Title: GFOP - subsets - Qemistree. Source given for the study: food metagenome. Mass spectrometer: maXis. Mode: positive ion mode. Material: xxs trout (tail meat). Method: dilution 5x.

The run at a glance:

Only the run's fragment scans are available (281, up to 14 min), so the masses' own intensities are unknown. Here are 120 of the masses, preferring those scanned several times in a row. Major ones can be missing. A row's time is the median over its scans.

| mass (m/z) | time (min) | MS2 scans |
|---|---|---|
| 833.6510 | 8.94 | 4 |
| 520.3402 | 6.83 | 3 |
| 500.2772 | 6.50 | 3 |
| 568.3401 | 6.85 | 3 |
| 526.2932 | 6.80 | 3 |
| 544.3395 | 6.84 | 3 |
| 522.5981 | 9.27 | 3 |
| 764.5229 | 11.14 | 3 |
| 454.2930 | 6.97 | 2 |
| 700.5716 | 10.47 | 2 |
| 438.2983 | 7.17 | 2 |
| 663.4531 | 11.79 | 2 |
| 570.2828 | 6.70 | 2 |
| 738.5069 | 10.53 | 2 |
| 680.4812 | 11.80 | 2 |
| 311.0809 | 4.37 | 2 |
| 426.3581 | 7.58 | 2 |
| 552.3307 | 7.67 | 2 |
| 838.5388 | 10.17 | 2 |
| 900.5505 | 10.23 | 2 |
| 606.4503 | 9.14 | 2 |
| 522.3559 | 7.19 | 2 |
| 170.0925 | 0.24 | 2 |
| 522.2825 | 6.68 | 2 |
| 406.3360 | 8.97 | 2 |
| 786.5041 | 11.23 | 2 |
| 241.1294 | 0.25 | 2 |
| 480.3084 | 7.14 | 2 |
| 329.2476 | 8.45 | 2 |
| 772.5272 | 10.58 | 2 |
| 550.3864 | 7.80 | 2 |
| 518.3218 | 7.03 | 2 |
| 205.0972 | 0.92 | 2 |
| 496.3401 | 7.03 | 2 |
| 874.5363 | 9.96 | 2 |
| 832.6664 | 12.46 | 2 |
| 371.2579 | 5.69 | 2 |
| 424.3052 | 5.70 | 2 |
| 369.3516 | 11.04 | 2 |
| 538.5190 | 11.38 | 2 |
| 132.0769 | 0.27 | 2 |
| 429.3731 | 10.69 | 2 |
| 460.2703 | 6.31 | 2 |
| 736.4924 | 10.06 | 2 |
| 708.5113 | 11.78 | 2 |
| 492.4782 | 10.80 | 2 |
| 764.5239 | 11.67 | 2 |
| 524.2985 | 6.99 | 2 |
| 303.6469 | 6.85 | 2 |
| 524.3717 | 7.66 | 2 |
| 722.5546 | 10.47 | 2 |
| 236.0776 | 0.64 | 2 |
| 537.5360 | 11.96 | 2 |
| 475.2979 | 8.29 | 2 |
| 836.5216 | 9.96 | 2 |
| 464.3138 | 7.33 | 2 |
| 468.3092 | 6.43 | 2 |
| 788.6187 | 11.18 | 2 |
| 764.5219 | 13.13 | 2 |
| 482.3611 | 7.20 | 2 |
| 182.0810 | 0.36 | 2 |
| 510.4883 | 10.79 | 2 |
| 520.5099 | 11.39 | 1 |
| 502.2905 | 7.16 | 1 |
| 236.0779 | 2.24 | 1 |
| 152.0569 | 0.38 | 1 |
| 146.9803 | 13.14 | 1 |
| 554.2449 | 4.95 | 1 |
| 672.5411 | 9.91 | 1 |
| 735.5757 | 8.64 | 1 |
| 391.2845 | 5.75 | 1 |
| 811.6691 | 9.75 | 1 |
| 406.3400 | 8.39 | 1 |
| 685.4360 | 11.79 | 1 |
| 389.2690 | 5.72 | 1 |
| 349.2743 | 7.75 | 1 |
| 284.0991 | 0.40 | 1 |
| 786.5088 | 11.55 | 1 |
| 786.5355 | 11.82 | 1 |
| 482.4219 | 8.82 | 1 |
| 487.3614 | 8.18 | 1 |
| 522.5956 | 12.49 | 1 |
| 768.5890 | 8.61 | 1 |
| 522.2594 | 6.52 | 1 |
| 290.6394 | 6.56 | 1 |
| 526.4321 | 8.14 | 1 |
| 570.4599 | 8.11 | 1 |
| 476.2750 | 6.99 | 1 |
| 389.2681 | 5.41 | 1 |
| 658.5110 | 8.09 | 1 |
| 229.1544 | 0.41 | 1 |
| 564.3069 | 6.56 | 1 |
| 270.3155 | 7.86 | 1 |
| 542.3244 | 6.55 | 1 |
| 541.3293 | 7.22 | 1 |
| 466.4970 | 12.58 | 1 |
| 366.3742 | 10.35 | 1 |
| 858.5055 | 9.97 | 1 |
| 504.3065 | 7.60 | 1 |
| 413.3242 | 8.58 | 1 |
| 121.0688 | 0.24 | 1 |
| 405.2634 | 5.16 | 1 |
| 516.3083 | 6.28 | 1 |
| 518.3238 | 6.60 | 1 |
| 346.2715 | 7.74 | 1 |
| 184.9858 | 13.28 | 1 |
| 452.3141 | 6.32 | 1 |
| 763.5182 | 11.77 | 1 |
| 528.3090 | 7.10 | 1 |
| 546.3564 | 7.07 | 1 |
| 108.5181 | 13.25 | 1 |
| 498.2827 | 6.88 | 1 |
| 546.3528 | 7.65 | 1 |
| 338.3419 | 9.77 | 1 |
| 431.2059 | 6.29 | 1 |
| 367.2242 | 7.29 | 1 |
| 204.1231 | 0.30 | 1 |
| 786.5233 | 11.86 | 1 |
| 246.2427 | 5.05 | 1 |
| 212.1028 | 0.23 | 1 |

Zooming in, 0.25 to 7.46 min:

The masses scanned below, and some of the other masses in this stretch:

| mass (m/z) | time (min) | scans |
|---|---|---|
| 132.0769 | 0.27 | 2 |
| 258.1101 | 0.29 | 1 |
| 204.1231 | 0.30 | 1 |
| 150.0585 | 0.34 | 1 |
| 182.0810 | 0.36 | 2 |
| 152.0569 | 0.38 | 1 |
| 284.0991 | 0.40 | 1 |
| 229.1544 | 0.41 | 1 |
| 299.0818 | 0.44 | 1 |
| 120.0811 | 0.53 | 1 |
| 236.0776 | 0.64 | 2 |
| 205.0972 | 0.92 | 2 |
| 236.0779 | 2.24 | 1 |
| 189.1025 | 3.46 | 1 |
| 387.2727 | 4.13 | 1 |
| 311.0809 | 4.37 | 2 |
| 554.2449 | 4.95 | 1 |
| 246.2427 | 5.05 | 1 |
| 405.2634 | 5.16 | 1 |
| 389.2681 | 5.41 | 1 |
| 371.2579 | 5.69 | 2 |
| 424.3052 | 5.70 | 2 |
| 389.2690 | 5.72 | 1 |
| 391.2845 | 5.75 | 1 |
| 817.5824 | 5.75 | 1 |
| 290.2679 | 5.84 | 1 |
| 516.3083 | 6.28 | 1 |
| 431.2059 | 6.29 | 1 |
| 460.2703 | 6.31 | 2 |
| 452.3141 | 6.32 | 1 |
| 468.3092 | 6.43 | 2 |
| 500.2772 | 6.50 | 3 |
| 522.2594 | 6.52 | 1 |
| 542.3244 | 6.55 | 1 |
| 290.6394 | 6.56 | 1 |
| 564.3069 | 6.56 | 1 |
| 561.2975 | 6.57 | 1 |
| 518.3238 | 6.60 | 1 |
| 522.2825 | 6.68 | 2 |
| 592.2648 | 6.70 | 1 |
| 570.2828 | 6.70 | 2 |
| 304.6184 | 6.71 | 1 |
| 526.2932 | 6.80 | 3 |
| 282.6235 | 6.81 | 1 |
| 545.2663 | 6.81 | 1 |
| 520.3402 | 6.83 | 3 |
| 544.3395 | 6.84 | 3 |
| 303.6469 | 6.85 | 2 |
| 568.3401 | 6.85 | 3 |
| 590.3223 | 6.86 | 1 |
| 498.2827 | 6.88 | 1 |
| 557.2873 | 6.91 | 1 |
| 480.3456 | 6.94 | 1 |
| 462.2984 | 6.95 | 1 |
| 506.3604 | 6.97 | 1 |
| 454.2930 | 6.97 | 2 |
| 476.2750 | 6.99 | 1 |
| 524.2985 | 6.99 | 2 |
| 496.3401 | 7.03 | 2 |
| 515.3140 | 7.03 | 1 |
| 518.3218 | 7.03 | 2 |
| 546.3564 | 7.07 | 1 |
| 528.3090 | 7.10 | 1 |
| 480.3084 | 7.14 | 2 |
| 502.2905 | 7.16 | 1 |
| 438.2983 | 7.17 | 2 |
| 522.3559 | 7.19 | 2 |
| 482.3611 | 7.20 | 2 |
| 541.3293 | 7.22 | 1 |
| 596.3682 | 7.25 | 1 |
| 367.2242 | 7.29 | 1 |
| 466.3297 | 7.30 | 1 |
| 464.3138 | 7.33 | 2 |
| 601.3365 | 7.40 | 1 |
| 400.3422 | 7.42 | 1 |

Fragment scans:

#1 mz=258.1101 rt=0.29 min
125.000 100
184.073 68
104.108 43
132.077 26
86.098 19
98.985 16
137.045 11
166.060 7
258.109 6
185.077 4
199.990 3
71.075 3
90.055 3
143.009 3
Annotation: The ion is C8H21NO6P+. Confidence 1.00. Class: Glycerophospholipids.
Annotated peaks:
  258.109 C8H21NO6P+ (precursor)
  125.000 C2H6O4P+
  104.108 C5H14NO+
  98.985 H4O4P+

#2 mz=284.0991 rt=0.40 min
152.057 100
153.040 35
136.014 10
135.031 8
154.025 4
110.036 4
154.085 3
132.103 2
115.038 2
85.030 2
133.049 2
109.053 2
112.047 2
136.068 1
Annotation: Ion C10H14N5O5+, likely [M+H]+ of C10H13N5O5; structure open. Confidence 0.98. Class: Purine nucleosides.
Annotated peaks:
  154.025 C5H4N3O3+
  153.040 C5H5N4O2+
  152.057 C5H6N5O+
  135.031 C5H3N4O+
Possible structures for C10H13N5O5 [M+H]+ (probability):
  Guanosine, Nc1nc2c(ncn2C2OC(CO)C(O)C2O)c(=O)[nH]1 0.42
  none of these 0.58

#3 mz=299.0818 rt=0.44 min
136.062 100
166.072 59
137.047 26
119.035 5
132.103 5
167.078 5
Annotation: Unknown.

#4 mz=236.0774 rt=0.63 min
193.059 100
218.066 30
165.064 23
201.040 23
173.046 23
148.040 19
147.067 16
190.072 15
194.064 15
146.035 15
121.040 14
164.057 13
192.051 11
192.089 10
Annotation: Ion C9H10N5O3+, likely [M+H]+ of C9H9N5O3; structure open. Confidence 0.99. Class: Pteridines and derivatives.
Annotated peaks:
  201.040 C9H5N4O2+ (loss of H2O + NH3)
  193.059 C7H7N5O2+•
  192.089 C8H10N5O+ (loss of CO2)
  192.051 C7H6N5O2+ (loss of C2H4O)
  190.072 C8H8N5O+ (loss of CH2O2)
  173.046 C8H5N4O+ (loss of CH5NO2)
  165.064 C6H7N5O+•
  164.057 C6H6N5O+ (loss of C3H4O2)
  147.067 C7H7N4+ (loss of C2H3NO3)
  146.035 C7H4N3O+ (loss of C2H6N2O2)
  121.040 C6H5N2O+
Possible structures for C9H9N5O3 [M+H]+ (probability):
  2-amino-6-(1-hydroxy-2-oxopropyl)-3H-pteridin-4-one, CC(=O)C(O)c1cnc2nc(N)[nH]c(=O)c2n1 0.29
  none of these 0.71

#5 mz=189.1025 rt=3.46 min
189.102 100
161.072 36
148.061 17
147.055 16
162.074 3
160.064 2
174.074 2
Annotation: Tentative composition C11H13N2O+. Confidence 0.54.
Annotated peaks:
  189.102 C11H13N2O+ (precursor)
  161.072 C9H9N2O+ (loss of C2H4)
  147.055 C8H7N2O+ (loss of C3H6)

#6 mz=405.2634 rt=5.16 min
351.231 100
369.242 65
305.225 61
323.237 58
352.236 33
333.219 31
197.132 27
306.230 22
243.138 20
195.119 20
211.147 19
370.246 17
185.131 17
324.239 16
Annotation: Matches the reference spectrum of 3a-7,12-diketo-cholanic-acid. Formula C24H36O5, ion [M+H]+, structure CC(CCC(=O)O)C1CCC2C3C(=O)CC4CC(O)CCC4(C)C3CC(=O)C12C. Belongs to Lipids and lipid-like molecules / Steroids and steroid derivatives.
Annotated peaks:
  369.242 C24H33O3+ (loss of 2 H2O)
  351.231 C24H31O2+ (loss of 3 H2O)
  323.237 C23H31O+
  243.138 C16H19O2+
  197.132 C15H17+

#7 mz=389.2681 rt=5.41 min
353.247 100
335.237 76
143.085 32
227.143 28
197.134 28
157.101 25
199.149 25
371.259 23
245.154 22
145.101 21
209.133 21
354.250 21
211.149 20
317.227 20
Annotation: The ion is C24H37O4+. Confidence 1.00. Class: Steroids and steroid derivatives.
Annotated peaks:
  371.259 C24H35O3+ (loss of H2O)
  353.247 C24H33O2+ (loss of 2 H2O)
  335.237 C24H31O+ (loss of 3 H2O)
  317.227 C24H29+
  245.154 C16H21O2+
  227.143 C16H19O+
  211.149 C16H19+
  209.133 C16H17+
  199.149 C15H19+
  157.101 C12H13+
  145.101 C11H13+
  143.085 C11H11+

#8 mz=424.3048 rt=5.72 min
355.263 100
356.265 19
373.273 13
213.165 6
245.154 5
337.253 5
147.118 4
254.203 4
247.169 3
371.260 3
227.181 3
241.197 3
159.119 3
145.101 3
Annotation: Tentative composition C24H42NO5+.

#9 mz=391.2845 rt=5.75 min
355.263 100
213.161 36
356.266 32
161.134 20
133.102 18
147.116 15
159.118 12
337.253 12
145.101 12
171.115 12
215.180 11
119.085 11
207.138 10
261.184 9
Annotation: Putatively cholic acid (C24H40O5, [M+H-H2O]+): CC(CCC(=O)O)C1CCC2C3C(O)CC4CC(O)CCC4(C)C3CC(O)C12C Alternative with the same formula: 1beta,3alpha,7alpha-Trihydroxy-5beta-cholan-24-oic Acid (CC(CCC(=O)O)C1CCC2C3C(O)CC4CC(O)CC(O)C4(C)C3CCC12C). Belongs to Steroids and steroid derivatives.
Annotated peaks:
  355.263 C24H35O2+ (loss of 2 H2O)
  337.253 C24H33O+ (loss of 3 H2O)
  215.180 C16H23+
  207.138 C13H19O2+
  161.134 C12H17+
  159.118 C12H15+
  147.116 C11H15+
  145.101 C11H13+
  133.102 C10H13+
  119.085 C9H11+

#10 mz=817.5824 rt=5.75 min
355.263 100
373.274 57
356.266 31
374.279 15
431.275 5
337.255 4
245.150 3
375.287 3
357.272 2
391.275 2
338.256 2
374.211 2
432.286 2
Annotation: Comes out with scan 9, and together they fit one molecule, C24H40O5, as [M+H-H2O]+ there and [2M+H]+ here. So this ion is probably C48H81O10+.
Annotated peaks:
  431.275 C33H35+
  373.274 C24H37O3+
  355.263 C24H35O2+

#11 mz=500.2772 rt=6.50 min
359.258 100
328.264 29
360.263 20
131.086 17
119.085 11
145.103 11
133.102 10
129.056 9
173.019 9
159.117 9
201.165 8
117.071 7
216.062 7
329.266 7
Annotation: Fragments are those of a lysophosphatidylethanolamine. Mass fits LPE 20:5, C25H42NO7P, as [M+H]+.
Annotated peaks:
  359.258 C23H35O3+
  328.264 C22H34NO+
  201.165 C15H21+
  159.117 C12H15+
  133.102 C10H13+
  131.086 C10H11+
  119.085 C9H11+
  117.071 C9H9+

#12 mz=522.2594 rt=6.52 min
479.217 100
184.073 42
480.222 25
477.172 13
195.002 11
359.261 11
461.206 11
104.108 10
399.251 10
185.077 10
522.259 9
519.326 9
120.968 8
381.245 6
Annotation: Comes out with scan 11, and together they fit one molecule, C25H42NO7P, as [M+H]+ there and [M+Na]+ here. So this ion is probably C25H42NNaO7P+.
Annotated peaks:
  522.259 C25H42NNaO7P+ (precursor)
  479.217 C23H37NaO7P+ (loss of C2H5N)
  461.206 C23H35NaO6P+ (loss of C2H7NO)
  195.002 C3H9NaO6P+
  120.968 C2H2O4P+
  104.108 C5H14NO+

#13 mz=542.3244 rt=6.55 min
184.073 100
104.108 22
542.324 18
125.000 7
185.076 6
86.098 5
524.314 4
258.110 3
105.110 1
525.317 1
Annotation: Lipid: LPC 20:5 (C28H48NO7P, [M+H]+).
Annotated peaks:
  542.324 C28H49NO7P+ (precursor)
  125.000 C2H6O4P+
  104.108 C5H14NO+

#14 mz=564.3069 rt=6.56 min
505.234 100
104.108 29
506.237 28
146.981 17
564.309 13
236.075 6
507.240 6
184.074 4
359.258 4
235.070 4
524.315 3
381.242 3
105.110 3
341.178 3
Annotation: Comes out with scan 13, and the two masses fit one molecule, C28H48NO7P, as [M+H]+ there and [M+Na]+ here. Probably LPC 20:5, C28H48NO7P, as [M+Na]+. Confidence 0.73.
Annotated peaks:
  564.309 C28H48NNaO7P+ (precursor)
  505.234 C25H39NaO7P+ (loss of C3H9N)
  359.258 C23H35O3+
  146.981 C2H5NaO4P+
  104.108 C5H14NO+

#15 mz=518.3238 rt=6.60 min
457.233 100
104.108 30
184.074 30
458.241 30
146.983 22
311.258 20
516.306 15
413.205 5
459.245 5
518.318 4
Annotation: Ion C26H49NO7P+, likely [M+H]+ of C26H48NO7P; structure open.

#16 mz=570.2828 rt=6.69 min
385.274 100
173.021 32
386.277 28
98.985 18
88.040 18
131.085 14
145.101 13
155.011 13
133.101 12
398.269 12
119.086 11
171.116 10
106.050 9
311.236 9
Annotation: LPS 22:6, C28H44NO9P, [M+H]+ (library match). Class: lysophosphatidylserine.
Annotated peaks:
  398.269 C25H36NO3+
  385.274 C25H37O3+
  311.236 C15H36O4P+
  173.021 C3H10O6P+
  171.116 C13H15+
  155.011 C3H8O5P+
  145.101 C11H13+
  133.101 C10H13+
  131.085 C10H11+
  119.086 C9H11+
  106.050 C3H8NO3+
  98.985 H4O4P+

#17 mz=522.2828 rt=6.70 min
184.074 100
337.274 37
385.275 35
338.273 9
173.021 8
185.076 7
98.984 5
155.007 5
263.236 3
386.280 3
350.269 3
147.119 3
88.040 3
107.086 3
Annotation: A weak lead: LPS 18:2, C24H44NO9P, [M+H]+. Confidence 0.67.
Annotated peaks:
  337.274 C21H37O3+
  173.021 C3H10O6P+
  98.984 H4O4P+

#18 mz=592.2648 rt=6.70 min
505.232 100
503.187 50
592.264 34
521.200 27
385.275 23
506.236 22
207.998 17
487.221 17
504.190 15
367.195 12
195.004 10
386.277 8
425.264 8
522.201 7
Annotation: Comes out with scan 16, and together they fit one molecule, C28H44NO9P, as [M+H]+ there and [M+Na]+ here. A weak lead: LPS 22:6, C28H44NO9P, [M+Na]+. Confidence 0.69.
Annotated peaks:
  592.264 C28H44NNaO9P+ (precursor)
  505.232 C25H39NaO7P+ (loss of C3H5NO2)
  487.221 C25H37NaO6P+
  385.275 C25H37O3+
  207.998 C3H8NNaO6P+
  195.004 C3H9NaO6P+

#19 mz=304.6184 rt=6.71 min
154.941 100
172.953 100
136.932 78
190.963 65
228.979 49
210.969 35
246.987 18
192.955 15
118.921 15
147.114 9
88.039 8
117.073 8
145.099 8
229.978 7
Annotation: Reads as inorganic or metal-containing ion. Confidence 0.80.

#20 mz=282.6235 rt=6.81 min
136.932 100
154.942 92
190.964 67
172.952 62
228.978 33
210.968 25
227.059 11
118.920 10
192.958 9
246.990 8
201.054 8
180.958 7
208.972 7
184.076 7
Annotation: Reads as inorganic or metal-containing ion. Confidence 0.80.

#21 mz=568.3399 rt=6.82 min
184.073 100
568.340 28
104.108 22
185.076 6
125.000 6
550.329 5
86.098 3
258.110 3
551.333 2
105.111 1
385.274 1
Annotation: LPC 22:6, C30H50NO7P, [M+H]+; lysophosphatidylcholine by its class-specific fragments.
Annotated peaks:
  568.340 C30H51NO7P+ (precursor)
  550.329 C30H49NO6P+ (loss of H2O)
  125.000 C2H6O4P+
  104.108 C5H14NO+

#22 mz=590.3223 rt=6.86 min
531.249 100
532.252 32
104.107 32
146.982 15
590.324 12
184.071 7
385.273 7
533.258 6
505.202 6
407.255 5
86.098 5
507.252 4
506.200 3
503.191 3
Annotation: Comes out with scan 21, and together they fit one molecule, C30H50NO7P, as [M+H]+ there and [M+Na]+ here. A weak lead: LPC 22:6, C30H50NO7P, [M+Na]+. Confidence 0.62.
Annotated peaks:
  590.324 C30H50NNaO7P+ (precursor)
  531.249 C27H41NaO7P+ (loss of C3H9N)
  146.982 C2H5NaO4P+
  104.107 C5H14NO+

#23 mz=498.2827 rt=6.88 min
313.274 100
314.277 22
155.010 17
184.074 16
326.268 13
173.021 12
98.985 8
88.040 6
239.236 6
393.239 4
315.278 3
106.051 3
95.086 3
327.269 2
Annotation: Probably LPS 16:0, C22H44NO9P, as [M+H]+. Confidence 0.76.
Annotated peaks:
  326.268 C19H36NO3+
  313.274 C19H37O3+
  173.021 C3H10O6P+
  155.010 C3H8O5P+
  98.985 H4O4P+
  88.040 C3H6NO2+

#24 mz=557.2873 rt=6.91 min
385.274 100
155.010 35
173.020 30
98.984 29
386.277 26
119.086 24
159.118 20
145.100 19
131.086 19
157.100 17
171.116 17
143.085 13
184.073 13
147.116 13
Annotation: A weak lead: LPG 22:6, C28H45O9P, [M+H]+. A better scan would help confirm this. Confidence 0.59.
Annotated peaks:
  385.274 C25H37O3+
  159.118 C12H15+
  157.100 C12H13+
  155.010 C3H8O5P+
  143.085 C11H11+
  131.086 C10H11+
  119.086 C9H11+
  98.984 H4O4P+

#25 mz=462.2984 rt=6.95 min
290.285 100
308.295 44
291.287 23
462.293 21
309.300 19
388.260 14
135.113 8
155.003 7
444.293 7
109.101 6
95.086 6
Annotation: Probably LPE O-18:3, C23H44NO6P, as [M+H]+. Confidence 0.88.
Annotated peaks:
  308.295 C20H38NO+
  290.285 C20H36N+
  109.101 C8H13+
  95.086 C7H11+

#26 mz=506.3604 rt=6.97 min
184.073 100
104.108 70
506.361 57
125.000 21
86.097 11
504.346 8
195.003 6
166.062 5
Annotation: A weak lead: LPC O-18:2, C26H52NO6P, [M+H]+. Confidence 0.50.
Annotated peaks:
  506.361 C26H53NO6P+ (precursor)
  166.062 C5H13NO3P+
  125.000 C2H6O4P+
  86.097 C5H12N+

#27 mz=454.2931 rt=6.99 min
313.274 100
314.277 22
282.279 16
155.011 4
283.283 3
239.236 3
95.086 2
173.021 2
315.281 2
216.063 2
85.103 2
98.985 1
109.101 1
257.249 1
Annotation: lysophosphatidylethanolamine; LPE 16:0; C21H44NO7P; [M+H]+.
Annotated peaks:
  313.274 C19H37O3+
  282.279 C18H36NO+
  155.011 C3H8O5P+

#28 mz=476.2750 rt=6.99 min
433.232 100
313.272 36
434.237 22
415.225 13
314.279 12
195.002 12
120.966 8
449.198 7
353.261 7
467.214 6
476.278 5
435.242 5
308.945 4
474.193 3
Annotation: Elutes with scan 27, and the two masses fit one molecule, C21H44NO7P, as [M+H]+ there and [M+Na]+ here. Probably LPE 16:0, C21H44NO7P, as [M+Na]+. Another ion of the same compound would help confirm this. Confidence 0.78.
Annotated peaks:
  476.278 C21H44NNaO7P+ (precursor)
  433.232 C19H39NaO7P+ (loss of C2H5N)
  195.002 C3H9NaO6P+

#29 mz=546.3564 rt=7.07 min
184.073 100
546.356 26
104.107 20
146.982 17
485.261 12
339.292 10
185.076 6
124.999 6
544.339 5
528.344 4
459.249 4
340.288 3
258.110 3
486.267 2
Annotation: Probably LPC 20:3, C28H52NO7P, as [M+H]+. Confidence 0.72.
Annotated peaks:
  546.356 C28H53NO7P+ (precursor)
  528.344 C28H51NO6P+ (loss of H2O)
  124.999 C2H6O4P+
  104.107 C5H14NO+

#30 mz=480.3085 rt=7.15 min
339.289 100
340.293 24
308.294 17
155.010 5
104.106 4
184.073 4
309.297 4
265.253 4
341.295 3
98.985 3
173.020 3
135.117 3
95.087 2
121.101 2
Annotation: lysophosphatidylethanolamine; LPE 18:1; C23H46NO7P; [M+H]+.
Annotated peaks:
  339.289 C21H39O3+
  308.294 C20H38NO+
  155.010 C3H8O5P+

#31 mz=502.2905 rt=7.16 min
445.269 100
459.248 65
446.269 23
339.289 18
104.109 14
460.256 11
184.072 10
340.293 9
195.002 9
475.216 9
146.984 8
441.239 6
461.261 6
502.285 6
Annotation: Appears at about the same time as scan 30, and the two masses fit one molecule, C23H46NO7P, as [M+H]+ there and [M+Na]+ here. That would make the ion C23H46NNaO7P+.
Annotated peaks:
  502.285 C23H46NNaO7P+ (precursor)
  459.248 C21H41NaO7P+ (loss of C2H5N)
  445.269 C21H43NaO6P+ (loss of C2H3NO)
  441.239 C21H39NaO6P+ (loss of C2H7NO)
  339.289 C21H39O3+
  195.002 C3H9NaO6P+
  146.984 C4H4O4P+

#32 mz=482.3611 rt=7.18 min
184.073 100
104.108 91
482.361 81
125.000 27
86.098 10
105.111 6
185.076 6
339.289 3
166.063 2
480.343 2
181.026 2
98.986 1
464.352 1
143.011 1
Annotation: Probably LPC O-16:0, C24H52NO6P, as [M+H]+. Confidence 0.75.
Annotated peaks:
  482.361 C24H53NO6P+ (precursor)
  125.000 C2H6O4P+
  104.108 C5H14NO+

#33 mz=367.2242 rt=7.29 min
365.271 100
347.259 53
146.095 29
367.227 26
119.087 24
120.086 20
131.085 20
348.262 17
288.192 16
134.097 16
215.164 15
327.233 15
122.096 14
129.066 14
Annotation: Tentative composition C22H32NaO3+. A better scan would help confirm this. Much of the strong signal is not assigned to this ion.

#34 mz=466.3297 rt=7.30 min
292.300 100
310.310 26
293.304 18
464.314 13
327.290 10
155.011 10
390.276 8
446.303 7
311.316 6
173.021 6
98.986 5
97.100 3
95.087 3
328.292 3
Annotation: Probably LPE O-18:1, C23H48NO6P, as [M+H]+. Confidence 0.89.
Annotated peaks:
  327.290 C20H39O3+
  292.300 C20H38N+
  173.021 C3H10O6P+
  155.011 C3H8O5P+

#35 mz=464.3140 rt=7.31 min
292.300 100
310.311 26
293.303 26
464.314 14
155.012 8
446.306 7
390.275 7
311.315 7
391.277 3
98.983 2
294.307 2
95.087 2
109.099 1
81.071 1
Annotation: A weak lead: LPE O-18:2, C23H46NO6P, [M+H]+. A better scan would help confirm this. Confidence 0.52.
Annotated peaks:
  464.314 C23H47NO6P+ (precursor)
  310.311 C20H40NO+
  292.300 C20H38N+

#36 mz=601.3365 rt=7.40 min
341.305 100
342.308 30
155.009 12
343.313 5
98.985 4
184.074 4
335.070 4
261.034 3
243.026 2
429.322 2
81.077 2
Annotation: Probably LPI 18:0, C27H53O12P, as [M+H]+. Confidence 0.77.
Annotated peaks:
  341.305 C21H41O3+
  98.985 H4O4P+

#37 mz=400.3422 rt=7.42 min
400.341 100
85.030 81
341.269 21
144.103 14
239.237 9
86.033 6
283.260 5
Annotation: The ion is C23H46NO4+. A better scan would help confirm this.

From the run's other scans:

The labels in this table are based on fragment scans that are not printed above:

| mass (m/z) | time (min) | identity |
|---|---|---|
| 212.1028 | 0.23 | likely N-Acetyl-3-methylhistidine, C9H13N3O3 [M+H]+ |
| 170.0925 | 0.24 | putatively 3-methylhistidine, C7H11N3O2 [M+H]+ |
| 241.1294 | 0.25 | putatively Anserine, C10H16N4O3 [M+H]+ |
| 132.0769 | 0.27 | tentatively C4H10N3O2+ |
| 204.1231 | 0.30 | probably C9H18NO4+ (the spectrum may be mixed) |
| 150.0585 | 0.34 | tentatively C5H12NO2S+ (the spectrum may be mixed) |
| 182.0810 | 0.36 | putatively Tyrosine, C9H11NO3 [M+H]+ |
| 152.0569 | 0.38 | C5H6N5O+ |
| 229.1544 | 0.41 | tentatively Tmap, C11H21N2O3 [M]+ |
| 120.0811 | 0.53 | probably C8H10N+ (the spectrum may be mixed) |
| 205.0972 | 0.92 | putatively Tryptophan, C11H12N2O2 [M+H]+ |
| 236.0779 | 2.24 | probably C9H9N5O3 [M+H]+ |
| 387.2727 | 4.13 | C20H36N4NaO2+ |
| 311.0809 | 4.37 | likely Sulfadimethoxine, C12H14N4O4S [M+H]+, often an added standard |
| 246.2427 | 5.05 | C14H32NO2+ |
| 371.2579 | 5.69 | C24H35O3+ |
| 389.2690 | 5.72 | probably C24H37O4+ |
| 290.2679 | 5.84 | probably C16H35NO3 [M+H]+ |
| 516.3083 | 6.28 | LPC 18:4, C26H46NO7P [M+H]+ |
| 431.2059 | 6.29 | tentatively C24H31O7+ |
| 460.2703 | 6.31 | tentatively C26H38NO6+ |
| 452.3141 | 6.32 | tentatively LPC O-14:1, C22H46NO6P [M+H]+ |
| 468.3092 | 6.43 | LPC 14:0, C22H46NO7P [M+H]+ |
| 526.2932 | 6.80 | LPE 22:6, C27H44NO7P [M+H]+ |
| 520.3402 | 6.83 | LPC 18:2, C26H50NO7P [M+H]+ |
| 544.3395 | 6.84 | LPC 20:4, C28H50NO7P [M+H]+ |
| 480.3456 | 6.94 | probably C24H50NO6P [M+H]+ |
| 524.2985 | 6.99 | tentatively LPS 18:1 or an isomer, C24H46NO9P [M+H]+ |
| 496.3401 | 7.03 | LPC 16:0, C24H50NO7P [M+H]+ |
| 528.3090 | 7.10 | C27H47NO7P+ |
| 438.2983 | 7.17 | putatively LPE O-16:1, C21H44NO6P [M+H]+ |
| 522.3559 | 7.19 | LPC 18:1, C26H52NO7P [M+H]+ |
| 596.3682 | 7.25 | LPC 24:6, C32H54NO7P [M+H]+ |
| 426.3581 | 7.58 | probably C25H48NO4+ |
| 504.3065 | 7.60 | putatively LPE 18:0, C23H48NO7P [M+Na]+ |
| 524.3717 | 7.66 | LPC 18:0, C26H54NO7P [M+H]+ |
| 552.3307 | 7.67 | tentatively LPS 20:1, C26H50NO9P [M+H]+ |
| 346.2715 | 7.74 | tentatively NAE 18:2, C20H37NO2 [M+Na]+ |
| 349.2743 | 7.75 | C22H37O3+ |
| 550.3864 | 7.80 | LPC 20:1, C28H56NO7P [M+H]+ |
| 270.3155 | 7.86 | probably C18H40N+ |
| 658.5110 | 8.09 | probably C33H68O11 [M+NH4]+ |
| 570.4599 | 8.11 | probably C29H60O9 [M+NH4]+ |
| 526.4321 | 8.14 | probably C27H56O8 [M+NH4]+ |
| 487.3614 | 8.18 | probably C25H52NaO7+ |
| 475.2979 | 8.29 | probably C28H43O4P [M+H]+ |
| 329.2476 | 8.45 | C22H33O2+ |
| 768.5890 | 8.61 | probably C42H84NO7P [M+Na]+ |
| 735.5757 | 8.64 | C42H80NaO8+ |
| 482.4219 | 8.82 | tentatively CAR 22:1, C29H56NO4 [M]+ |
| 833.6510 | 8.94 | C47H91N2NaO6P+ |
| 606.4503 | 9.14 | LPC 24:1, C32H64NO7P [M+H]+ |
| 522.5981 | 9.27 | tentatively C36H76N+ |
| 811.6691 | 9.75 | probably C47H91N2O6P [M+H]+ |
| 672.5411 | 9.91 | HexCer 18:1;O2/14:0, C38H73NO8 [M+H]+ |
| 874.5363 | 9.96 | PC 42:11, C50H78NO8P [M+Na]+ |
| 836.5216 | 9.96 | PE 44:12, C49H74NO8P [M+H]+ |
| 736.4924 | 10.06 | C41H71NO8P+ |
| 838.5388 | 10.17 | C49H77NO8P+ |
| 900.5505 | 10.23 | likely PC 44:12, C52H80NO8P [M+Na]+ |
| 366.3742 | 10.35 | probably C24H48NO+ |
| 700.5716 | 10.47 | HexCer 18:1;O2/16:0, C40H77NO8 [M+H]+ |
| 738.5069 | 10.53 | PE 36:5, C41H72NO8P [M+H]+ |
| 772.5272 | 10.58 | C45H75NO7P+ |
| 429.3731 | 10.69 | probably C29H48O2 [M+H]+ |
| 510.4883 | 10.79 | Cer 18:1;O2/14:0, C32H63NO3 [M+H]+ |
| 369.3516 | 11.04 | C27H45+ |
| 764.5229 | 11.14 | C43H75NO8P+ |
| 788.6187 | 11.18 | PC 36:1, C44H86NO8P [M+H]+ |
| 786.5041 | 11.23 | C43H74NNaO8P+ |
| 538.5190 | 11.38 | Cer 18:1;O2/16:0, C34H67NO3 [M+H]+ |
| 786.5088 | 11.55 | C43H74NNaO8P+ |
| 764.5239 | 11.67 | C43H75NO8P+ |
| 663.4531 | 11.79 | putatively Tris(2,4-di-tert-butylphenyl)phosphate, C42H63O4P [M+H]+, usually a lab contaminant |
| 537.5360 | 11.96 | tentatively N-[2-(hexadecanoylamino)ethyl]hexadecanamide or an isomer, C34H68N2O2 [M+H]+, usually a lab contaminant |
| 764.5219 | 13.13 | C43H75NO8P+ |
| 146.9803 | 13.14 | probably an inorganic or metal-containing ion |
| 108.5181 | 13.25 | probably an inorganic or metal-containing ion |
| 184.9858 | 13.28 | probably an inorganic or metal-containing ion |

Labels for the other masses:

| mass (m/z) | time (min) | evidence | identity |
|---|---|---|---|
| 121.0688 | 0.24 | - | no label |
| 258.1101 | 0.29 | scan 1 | C8H21NO6P+ |
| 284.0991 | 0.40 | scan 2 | probably C10H13N5O5 [M+H]+ |
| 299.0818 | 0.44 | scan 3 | no label |
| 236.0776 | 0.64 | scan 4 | probably C9H9N5O3 [M+H]+ |
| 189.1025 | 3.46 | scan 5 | tentatively C11H13N2O+ |
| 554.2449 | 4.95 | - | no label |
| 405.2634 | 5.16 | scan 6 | putatively 3a-7,12-diketo-cholanic-acid, C24H36O5 [M+H]+ |
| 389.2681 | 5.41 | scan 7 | C24H37O4+ |
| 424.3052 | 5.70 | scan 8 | tentatively C24H42NO5+ |
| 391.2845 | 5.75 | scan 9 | putatively cholic acid or an isomer, C24H40O5 [M+H-H2O]+ |
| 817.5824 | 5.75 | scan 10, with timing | probably [2M+H]+ of the molecule that gives 391.2845 (putatively cholic acid or an isomer) |
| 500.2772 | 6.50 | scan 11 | LPE 20:5, C25H42NO7P [M+H]+ |
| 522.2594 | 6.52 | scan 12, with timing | probably [M+Na]+ of the molecule that gives 500.2772 (LPE 20:5) |
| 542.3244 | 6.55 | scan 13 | LPC 20:5, C28H48NO7P [M+H]+ |
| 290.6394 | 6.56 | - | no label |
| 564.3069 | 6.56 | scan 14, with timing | probably [M+Na]+ of the molecule that gives 542.3244 (LPC 20:5) |
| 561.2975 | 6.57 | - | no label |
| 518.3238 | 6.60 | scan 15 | probably C26H48NO7P [M+H]+ |
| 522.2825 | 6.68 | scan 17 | tentatively LPS 18:2, C24H44NO9P [M+H]+ |
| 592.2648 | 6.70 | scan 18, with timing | probably [M+Na]+ of the molecule that gives 570.2828 (putatively LPS 22:6) |
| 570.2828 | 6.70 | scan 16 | putatively LPS 22:6, C28H44NO9P [M+H]+ |
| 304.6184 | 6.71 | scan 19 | probably an inorganic or metal-containing ion |
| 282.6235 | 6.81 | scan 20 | probably an inorganic or metal-containing ion |
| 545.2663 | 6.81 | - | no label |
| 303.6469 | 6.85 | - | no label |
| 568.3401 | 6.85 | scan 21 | LPC 22:6, C30H50NO7P [M+H]+ |
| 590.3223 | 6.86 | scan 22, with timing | probably [M+Na]+ of the molecule that gives 568.3401 (LPC 22:6) |
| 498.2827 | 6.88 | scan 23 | likely LPS 16:0, C22H44NO9P [M+H]+ |
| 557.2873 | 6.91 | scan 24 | tentatively LPG 22:6, C28H45O9P [M+H]+ |
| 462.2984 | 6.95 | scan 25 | likely LPE O-18:3, C23H44NO6P [M+H]+ |
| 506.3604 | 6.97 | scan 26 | tentatively LPC O-18:2, C26H52NO6P [M+H]+ |
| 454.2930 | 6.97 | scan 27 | LPE 16:0, C21H44NO7P [M+H]+ |
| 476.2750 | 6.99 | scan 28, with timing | probably [M+Na]+ of the molecule that gives 454.2930 (LPE 16:0) |
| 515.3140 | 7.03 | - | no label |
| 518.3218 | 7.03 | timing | probably [M+Na]+ of the molecule that gives 496.3401 (LPC 16:0) |
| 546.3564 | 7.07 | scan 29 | likely LPC 20:3, C28H52NO7P [M+H]+ |
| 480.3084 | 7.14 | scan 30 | LPE 18:1, C23H46NO7P [M+H]+ |
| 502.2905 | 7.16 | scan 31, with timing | probably [M+Na]+ of the molecule that gives 480.3084 (LPE 18:1) |
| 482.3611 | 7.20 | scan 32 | likely LPC O-16:0, C24H52NO6P [M+H]+ |
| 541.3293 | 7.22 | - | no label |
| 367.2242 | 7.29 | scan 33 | tentatively C22H32NaO3+ (the spectrum may be mixed) |
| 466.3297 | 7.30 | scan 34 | likely LPE O-18:1, C23H48NO6P [M+H]+ |
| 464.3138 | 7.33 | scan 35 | tentatively LPE O-18:2, C23H46NO6P [M+H]+ |
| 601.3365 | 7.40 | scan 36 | likely LPI 18:0, C27H53O12P [M+H]+ |
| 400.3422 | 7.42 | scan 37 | probably C23H46NO4+ |
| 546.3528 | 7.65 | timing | probably [M+Na]+ of the molecule that gives 524.3717 (LPC 18:0) |
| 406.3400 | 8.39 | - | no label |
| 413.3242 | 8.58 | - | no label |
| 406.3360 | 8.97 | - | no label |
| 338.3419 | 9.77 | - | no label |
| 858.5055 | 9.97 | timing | probably [M+Na]+ of the molecule that gives 836.5216 (PE 44:12) |
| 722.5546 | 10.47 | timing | probably [M+Na]+ of the molecule that gives 700.5716 (HexCer 18:1;O2/16:0) |
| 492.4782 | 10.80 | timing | probably [M+H-H2O]+ of the molecule that gives 510.4883 (Cer 18:1;O2/14:0) |
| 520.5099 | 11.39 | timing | probably [M+H-H2O]+ of the molecule that gives 538.5190 (Cer 18:1;O2/16:0) |
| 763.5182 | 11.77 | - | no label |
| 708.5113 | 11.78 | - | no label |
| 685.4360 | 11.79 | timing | probably [M+Na]+ of the molecule that gives 663.4531 (putatively Tris(2,4-di-tert-butylphenyl)phosphate), usually a lab contaminant |
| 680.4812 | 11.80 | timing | probably [M+NH4]+ of the molecule that gives 663.4531 (putatively Tris(2,4-di-tert-butylphenyl)phosphate), usually a lab contaminant |
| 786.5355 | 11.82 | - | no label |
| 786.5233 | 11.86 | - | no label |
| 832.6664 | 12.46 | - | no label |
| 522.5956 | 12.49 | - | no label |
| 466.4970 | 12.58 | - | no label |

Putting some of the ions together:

- At 5.75 min, 2 masses probably come from one molecule, putatively cholic acid or an isomer (C24H40O5): 391.2845 [M+H-H2O]+ and 817.5824 [2M+H]+.
- At 6.50 min, 2 masses probably come from one molecule, LPE 20:5 (C25H42NO7P): 500.2772 [M+H]+ and 522.2594 [M+Na]+.
- At 6.55 min, 2 masses probably come from one molecule, LPC 20:5 (C28H48NO7P): 542.3244 [M+H]+ and 564.3069 [M+Na]+.
- At 6.70 min, 2 masses probably come from one molecule, putatively LPS 22:6 (C28H44NO9P): 570.2828 [M+H]+ and 592.2648 [M+Na]+.
- At 6.85 min, 2 masses probably come from one molecule, LPC 22:6 (C30H50NO7P): 568.3401 [M+H]+ and 590.3223 [M+Na]+.
- At 6.97 min, 2 masses probably come from one molecule, LPE 16:0 (C21H44NO7P): 454.2930 [M+H]+ and 476.2750 [M+Na]+.
- At 7.03 min, 2 masses probably come from one molecule, LPC 16:0 (C24H50NO7P): 496.3401 [M+H]+ and 518.3218 [M+Na]+.
- At 7.14 min, 2 masses probably come from one molecule, LPE 18:1 (C23H46NO7P): 480.3084 [M+H]+ and 502.2905 [M+Na]+.
- At 7.66 min, 2 masses probably come from one molecule, LPC 18:0 (C26H54NO7P): 524.3717 [M+H]+ and 546.3528 [M+Na]+.
- At 9.96 min, 2 masses probably come from one molecule, PE 44:12 (C49H74NO8P): 836.5216 [M+H]+ and 858.5055 [M+Na]+.
- At 10.47 min, 2 masses probably come from one molecule, HexCer 18:1;O2/16:0 (C40H77NO8): 700.5716 [M+H]+ and 722.5546 [M+Na]+.
- At 10.79 min, 2 masses probably come from one molecule, Cer 18:1;O2/14:0 (C32H63NO3): 510.4883 [M+H]+ and 492.4782 [M+H-H2O]+.
- At 11.38 min, 2 masses probably come from one molecule, Cer 18:1;O2/16:0 (C34H67NO3): 538.5190 [M+H]+ and 520.5099 [M+H-H2O]+.
- At 11.79 min, 3 masses probably come from one molecule, putatively Tris(2,4-di-tert-butylphenyl)phosphate (C42H63O4P), usually a lab contaminant: 663.4531 [M+H]+, 685.4360 [M+Na]+ and 680.4812 [M+NH4]+.